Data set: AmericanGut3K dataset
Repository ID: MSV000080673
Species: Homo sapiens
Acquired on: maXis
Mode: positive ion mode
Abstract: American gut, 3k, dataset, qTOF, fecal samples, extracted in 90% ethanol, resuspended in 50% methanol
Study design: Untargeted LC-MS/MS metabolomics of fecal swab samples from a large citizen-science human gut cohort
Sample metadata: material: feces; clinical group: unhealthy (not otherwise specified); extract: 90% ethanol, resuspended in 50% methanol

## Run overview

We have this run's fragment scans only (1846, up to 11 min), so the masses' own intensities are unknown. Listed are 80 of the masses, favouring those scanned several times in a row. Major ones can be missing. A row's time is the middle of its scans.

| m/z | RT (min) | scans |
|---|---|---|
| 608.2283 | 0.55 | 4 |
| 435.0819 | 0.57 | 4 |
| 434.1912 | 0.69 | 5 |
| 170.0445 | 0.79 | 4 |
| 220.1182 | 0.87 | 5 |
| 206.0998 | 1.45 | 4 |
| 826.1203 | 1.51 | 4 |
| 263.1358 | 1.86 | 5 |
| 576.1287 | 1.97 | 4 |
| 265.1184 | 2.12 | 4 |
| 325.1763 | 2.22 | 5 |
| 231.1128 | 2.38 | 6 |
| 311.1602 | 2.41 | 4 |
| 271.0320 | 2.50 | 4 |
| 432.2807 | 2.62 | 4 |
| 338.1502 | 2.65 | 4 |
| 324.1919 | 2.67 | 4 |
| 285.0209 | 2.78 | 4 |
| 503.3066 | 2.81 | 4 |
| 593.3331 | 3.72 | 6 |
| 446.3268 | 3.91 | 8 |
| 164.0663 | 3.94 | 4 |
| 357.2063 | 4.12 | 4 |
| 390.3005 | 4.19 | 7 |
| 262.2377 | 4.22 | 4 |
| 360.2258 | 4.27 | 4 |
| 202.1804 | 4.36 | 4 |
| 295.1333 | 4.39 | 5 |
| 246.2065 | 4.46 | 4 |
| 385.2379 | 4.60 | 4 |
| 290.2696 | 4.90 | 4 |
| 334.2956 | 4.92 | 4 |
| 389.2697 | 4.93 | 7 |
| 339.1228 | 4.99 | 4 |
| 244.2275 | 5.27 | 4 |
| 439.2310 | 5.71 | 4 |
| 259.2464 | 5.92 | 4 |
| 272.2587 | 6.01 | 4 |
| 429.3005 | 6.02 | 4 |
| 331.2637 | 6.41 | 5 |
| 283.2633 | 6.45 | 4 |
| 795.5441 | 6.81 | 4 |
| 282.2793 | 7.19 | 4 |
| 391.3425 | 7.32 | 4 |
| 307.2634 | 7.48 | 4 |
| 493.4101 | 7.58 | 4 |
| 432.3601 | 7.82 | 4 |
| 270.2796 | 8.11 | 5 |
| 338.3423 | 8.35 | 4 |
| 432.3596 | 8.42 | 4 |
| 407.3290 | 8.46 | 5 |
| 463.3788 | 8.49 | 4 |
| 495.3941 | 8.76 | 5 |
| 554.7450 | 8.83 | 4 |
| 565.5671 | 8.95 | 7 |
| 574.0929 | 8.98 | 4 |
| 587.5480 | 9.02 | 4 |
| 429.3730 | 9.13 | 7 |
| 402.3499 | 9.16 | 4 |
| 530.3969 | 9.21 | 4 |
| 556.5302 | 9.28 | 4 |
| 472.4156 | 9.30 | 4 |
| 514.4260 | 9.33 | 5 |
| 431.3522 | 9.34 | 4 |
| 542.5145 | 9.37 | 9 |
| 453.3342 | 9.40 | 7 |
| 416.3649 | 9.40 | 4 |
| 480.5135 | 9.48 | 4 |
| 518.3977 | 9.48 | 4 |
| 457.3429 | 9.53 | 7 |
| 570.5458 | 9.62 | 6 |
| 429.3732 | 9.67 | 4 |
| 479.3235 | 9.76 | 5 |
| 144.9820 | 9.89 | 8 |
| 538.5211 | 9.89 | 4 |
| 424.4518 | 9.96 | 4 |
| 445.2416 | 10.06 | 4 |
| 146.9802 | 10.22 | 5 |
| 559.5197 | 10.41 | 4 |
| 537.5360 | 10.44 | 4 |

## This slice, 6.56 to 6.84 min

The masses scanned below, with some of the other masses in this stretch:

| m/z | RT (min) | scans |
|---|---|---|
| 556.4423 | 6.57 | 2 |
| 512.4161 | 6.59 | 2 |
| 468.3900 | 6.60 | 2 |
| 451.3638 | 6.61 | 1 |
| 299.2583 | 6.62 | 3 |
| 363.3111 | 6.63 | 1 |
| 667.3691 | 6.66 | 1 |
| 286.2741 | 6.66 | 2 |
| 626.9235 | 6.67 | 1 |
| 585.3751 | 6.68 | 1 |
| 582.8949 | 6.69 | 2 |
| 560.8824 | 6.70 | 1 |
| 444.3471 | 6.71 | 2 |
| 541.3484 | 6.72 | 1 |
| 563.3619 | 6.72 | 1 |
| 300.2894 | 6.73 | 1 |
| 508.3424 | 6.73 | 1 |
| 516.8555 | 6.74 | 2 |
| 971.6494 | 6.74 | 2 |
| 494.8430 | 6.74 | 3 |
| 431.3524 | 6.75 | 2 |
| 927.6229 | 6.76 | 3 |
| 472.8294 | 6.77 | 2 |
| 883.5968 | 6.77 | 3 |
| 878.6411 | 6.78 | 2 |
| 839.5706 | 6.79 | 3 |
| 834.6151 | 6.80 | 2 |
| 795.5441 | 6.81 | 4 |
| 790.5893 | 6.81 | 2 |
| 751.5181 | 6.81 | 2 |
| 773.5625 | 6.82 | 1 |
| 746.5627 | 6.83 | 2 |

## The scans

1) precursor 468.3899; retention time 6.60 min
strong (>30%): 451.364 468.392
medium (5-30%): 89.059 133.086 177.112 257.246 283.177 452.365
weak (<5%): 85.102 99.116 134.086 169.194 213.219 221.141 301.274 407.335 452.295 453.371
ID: [M+NH4]+ of C24H50O7; probably Hexaethylene glycol monododecyl ether, CCCCCCCCCCCCOCCOCCOCCOCCOCCOCCO or a near isomer. Class: Organooxygen compounds.
Peaks:
  m/z 451.364 C24H51O7+
  m/z 468.392 C24H54NO7+ (precursor)

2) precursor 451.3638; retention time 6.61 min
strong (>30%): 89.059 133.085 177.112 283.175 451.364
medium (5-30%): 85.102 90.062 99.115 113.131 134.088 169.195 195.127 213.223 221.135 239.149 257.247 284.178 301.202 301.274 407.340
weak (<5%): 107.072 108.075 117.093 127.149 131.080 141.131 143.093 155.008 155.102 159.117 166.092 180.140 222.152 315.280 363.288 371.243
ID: Comes out with scan 1, and together they fit one molecule, C24H50O7, as [M+NH4]+ there and [M+H]+ here. So this ion is probably C24H51O7+.
Possible structures for C24H50O7 [M+H]+ (probability):
  46% Hexaethylene glycol monododecyl ether, CCCCCCCCCCCCOCCOCCOCCOCCOCCOCCO
  54% none of these
Peaks:
  m/z 85.102 C6H13+
  m/z 127.149 C9H19+
  m/z 169.195 C12H25+
  m/z 239.149 C10H23O6+
  m/z 257.247 C16H33O2+
  m/z 283.175 C12H27O7+
  m/z 301.274 C18H37O3+
  m/z 451.364 C24H51O7+ (precursor)

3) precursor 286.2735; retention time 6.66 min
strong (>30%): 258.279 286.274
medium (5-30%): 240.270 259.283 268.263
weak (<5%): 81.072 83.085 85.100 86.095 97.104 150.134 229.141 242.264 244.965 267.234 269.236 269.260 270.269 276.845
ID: The ion is C17H36NO2+. This scan alone may not settle the call.
Peaks:
  m/z 83.085 C6H11+
  m/z 85.100 C6H13+
  m/z 258.279 C16H36NO+
  m/z 268.263 C17H34NO+
  m/z 286.274 C17H36NO2+ (precursor)

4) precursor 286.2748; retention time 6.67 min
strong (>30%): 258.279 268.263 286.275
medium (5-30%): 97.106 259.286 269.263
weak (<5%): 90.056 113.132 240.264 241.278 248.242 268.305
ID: The ion is C17H36NO2+.
Peaks:
  m/z 113.132 C8H17+
  m/z 258.279 C16H36NO+
  m/z 268.263 C17H34NO+
  m/z 286.275 C17H36NO2+ (precursor)

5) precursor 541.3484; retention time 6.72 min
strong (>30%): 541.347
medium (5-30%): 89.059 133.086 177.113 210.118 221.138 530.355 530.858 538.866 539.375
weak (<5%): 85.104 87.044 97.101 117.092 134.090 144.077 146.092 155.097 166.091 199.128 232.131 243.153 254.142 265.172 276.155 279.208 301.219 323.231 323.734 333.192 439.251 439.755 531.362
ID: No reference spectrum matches. No formula scored well. Small ions: 146.092 C5H12N3O2+, 144.077 C5H10N3O2+, 133.086 C6H13O3+, 97.101 C7H13+, 87.044 C4H7O2+. Often a marker: 133.086 (polyethylene glycol unit); isomers are possible.

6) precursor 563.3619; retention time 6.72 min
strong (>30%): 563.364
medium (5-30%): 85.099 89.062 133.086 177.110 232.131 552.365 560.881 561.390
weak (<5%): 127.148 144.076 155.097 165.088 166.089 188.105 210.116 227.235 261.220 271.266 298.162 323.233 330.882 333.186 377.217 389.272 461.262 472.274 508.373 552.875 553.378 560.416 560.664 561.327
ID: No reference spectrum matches. No formula scored well. Small ions: 144.076 C5H10N3O2+, 133.086 C6H13O3+, 127.148 C9H19+. Often a marker: 133.086 (polyethylene glycol unit); isomers are possible.

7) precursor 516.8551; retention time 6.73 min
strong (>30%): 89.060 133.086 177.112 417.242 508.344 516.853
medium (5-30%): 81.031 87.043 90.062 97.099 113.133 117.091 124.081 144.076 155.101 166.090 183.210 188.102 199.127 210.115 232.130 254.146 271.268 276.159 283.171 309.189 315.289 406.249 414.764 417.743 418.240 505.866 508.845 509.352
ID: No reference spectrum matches. No formula scored well. Small ions: 144.076 C5H10N3O2+, 133.086 C6H13O3+, 117.091 C6H13O2+, 113.133 C8H17+, 89.060 C4H9O2+. Often a marker: 133.086 (polyethylene glycol unit), 89.060 (polyethylene glycol unit); isomers are possible.

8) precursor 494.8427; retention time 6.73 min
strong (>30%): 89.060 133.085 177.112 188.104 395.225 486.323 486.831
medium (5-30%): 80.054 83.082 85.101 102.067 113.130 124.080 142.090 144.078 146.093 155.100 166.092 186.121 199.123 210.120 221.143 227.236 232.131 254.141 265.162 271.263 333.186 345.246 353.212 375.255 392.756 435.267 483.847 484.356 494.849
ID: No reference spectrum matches. No formula scored well. Small ions: 89.060 C4H9O2+, 85.101 C6H13+. Often a marker: 89.060 (polyethylene glycol unit); isomers are possible.

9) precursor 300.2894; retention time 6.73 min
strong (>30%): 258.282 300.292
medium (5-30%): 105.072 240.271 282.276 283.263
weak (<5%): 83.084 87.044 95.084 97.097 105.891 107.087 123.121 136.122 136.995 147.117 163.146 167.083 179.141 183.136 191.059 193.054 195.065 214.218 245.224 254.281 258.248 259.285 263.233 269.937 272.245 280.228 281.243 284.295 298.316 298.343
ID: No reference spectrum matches. No formula scored well. Losses from the precursor: NH3 to 283.263. Small ions: 87.044 C4H7O2+.

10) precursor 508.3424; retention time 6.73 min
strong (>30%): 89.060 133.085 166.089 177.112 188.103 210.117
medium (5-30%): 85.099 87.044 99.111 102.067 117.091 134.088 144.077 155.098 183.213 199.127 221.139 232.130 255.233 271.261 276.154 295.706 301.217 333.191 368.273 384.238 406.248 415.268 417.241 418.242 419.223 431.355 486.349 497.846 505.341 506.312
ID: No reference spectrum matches. No formula scored well. Small ions: 144.077 C5H10N3O2+, 117.091 C6H13O2+, 89.060 C4H9O2+, 87.044 C4H7O2+. Often a marker: 89.060 (polyethylene glycol unit); isomers are possible.

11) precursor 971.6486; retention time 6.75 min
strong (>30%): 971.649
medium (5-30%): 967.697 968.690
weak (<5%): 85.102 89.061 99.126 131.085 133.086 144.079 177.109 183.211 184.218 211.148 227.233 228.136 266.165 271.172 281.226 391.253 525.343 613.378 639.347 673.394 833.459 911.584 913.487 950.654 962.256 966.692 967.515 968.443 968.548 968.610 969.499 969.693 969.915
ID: The ion is C47H96NaO18+. Another ion of the same compound would help confirm this.

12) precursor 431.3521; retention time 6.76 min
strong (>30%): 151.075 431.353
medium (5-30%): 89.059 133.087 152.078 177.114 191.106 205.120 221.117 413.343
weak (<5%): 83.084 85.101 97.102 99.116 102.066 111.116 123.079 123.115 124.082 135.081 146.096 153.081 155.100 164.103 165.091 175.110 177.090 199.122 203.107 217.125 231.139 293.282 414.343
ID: Ion C28H47O3+, likely [M+H]+ of C28H46O3; structure open. Class: Prenol lipids.
Possible structures for C28H46O3 [M+H]+ (probability):
  8% Cc1c(O)cc2c(c1C)OC(C)(C(=O)CCC(C)CCCC(C)CCCC(C)C)CC2 (in silico)
  4% Cc1c(O)cc2c(c1C)OC(C)(CCCC(C)CCCC(C)CCCC(C)C)CC2=O
  88% none of these
Peaks:
  m/z 151.075 C9H11O2+
  m/z 177.090 C11H13O2+
  m/z 191.106 C12H15O2+
  m/z 203.107 C13H15O2+
  m/z 221.117 C13H17O3+
  m/z 231.139 C15H19O2+
  m/z 413.343 C28H45O2+
  m/z 431.353 C28H47O3+ (precursor)

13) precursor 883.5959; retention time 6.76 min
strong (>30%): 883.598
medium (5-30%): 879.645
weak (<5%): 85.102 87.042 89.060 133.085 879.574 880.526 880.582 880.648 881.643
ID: Best ion formula, uncertain: C43H88NaO16+. Another ion of the same compound would help confirm this.

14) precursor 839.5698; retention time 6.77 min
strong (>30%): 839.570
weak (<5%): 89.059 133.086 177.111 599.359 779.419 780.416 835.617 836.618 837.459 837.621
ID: Best ion formula, uncertain: C41H84NaO15+. Another ion of the same compound would help confirm this.

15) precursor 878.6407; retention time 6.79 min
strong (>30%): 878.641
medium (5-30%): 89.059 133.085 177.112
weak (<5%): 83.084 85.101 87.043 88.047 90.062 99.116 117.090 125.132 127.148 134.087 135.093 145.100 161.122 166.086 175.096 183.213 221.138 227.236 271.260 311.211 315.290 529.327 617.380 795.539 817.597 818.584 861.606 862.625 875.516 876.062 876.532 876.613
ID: Ion C43H92NO16+, likely [M+NH4]+ of C43H88O16; structure open. This scan alone may not settle the call.
Possible structures for C43H88O16 [M+NH4]+ (probability):
  30% CCCCCCCCCCCCCOCCOCCOCCOCCOCCOCCOCCOCCOCCOCCOCCOCCOCCOCCOCCO
  70% none of these
Peaks:
  m/z 85.101 C6H13+
  m/z 89.059 C4H9O2+
  m/z 99.116 C7H15+
  m/z 117.090 C6H13O2+
  m/z 125.132 C9H17+
  m/z 127.148 C9H19+
  m/z 133.085 C6H13O3+
  m/z 166.086 C9H12NO2+
  m/z 175.096 C8H15O4+
  m/z 177.112 C8H17O4+
  m/z 221.138 C10H21O5+
  m/z 227.236 C15H31O+
  m/z 315.290 C19H39O3+
  m/z 818.584 C40H84NO15+
  m/z 878.641 C43H92NO16+ (precursor)

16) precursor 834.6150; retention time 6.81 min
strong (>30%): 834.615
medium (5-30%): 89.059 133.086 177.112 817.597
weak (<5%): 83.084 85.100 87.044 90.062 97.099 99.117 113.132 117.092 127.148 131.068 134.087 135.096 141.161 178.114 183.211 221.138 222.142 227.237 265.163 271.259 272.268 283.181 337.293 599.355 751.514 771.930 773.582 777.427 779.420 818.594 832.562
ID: Tentatively CCCCCCCCCCCCCOCCOCCOCCOCCOCCOCCOCCOCCOCCOCCOCCOCCOCCOCCO or a related isomer (C41H84O15, [M+NH4]+). Class: Organooxygen compounds.
Possible structures for C41H84O15 [M+NH4]+ (probability):
  37% CCCCCCCCCCCCCOCCOCCOCCOCCOCCOCCOCCOCCOCCOCCOCCOCCOCCOCCO
  5% CC(C)CCCCCCCCCCOCCOCCOCCOCCOCCOCCOCCOCCOCCOCCOCCOCCOCCOCCO
  58% none of these
Peaks:
  m/z 85.100 C6H13+
  m/z 87.044 C4H7O2+
  m/z 89.059 C4H9O2+
  m/z 99.117 C7H15+
  m/z 113.132 C8H17+
  m/z 117.092 C6H13O2+
  m/z 133.086 C6H13O3+
  m/z 177.112 C8H17O4+
  m/z 183.211 C13H27+
  m/z 221.138 C10H21O5+
  m/z 227.237 C15H31O+
  m/z 834.615 C41H88NO15+ (precursor)

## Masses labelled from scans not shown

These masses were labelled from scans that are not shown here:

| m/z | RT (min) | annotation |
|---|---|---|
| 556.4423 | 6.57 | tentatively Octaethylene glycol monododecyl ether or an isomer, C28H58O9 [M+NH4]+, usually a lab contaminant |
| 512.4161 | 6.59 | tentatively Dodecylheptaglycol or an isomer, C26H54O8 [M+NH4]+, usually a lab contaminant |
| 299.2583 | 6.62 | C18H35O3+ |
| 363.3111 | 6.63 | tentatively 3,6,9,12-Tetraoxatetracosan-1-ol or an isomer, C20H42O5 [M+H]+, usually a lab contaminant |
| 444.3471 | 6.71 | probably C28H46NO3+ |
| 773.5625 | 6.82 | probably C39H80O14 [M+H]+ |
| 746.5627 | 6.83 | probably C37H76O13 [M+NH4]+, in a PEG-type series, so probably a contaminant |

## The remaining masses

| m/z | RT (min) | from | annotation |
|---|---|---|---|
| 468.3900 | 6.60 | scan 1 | likely Hexaethylene glycol monododecyl ether or an isomer, C24H50O7 [M+NH4]+, usually a lab contaminant |
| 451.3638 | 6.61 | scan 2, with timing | probably [M+H]+ of the molecule that gives 468.3900 (likely Hexaethylene glycol monododecyl ether or an isomer), usually a lab contaminant |
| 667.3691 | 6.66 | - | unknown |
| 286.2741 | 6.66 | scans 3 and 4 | probably C17H36NO2+ |
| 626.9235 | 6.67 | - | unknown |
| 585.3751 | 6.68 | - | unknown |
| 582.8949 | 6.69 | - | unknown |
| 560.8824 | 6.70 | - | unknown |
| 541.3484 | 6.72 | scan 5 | unknown |
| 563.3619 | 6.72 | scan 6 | unknown |
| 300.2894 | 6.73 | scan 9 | unknown |
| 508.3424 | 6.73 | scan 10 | unknown |
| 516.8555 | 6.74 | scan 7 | unknown |
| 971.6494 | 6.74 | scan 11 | probably C47H96NaO18+, in a PEG-type series, so probably a contaminant |
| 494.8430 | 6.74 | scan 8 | unknown |
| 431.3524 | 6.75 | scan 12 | probably C28H46O3 [M+H]+ |
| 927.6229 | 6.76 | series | likely a PEG-type polymer or detergent, in a series 44.026 Da apart in neutral mass |
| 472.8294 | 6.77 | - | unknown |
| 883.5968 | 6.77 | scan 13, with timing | probably [M+Na]+ of the molecule that gives 878.6411 (C43H88O16), in a PEG-type series, so probably a contaminant |
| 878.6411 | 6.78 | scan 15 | probably C43H88O16 [M+NH4]+, in a PEG-type series, so probably a contaminant |
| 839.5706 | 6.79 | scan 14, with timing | probably [M+Na]+ of the molecule that gives 834.6151 (C41H84O15), usually a lab contaminant |
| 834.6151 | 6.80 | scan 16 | tentatively CCCCCCCCCCCCCOCCOCCOCCOCCOCCOCCOCCOCCOCCOCCOCCOCCOCCOCCO or an isomer, C41H84O15 [M+NH4]+, usually a lab contaminant |
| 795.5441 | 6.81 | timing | probably [M+Na]+ of the molecule that gives 773.5625 (C39H80O14) |
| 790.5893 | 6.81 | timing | probably [M+NH4]+ of the molecule that gives 773.5625 (C39H80O14) |
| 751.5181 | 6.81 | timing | probably [M+Na]+ of the molecule that gives 746.5627 (C37H76O13), in a PEG-type series, so probably a contaminant |

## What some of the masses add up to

- At 6.60 min, 2 masses probably come from one molecule, likely Hexaethylene glycol monododecyl ether or an isomer (C24H50O7), usually a lab contaminant: 468.3900 [M+NH4]+ and 451.3638 [M+H]+.
- At 6.78 min, 2 masses probably come from one molecule, C43H88O16, in a PEG-type series, so probably a contaminant: 878.6411 [M+NH4]+ and 883.5968 [M+Na]+.
- At 6.80 min, 2 masses probably come from one molecule, tentatively CCCCCCCCCCCCCOCCOCCOCCOCCOCCOCCOCCOCCOCCOCCOCCOCCOCCOCCO or an isomer (C41H84O15), usually a lab contaminant: 834.6151 [M+NH4]+ and 839.5706 [M+Na]+.
- At 6.82 min, 3 masses probably come from one molecule, C39H80O14: 773.5625 [M+H]+, 795.5441 [M+Na]+ and 790.5893 [M+NH4]+.
- At 6.83 min, 2 masses probably come from one molecule, C37H76O13, in a PEG-type series, so probably a contaminant: 746.5627 [M+NH4]+ and 751.5181 [M+Na]+.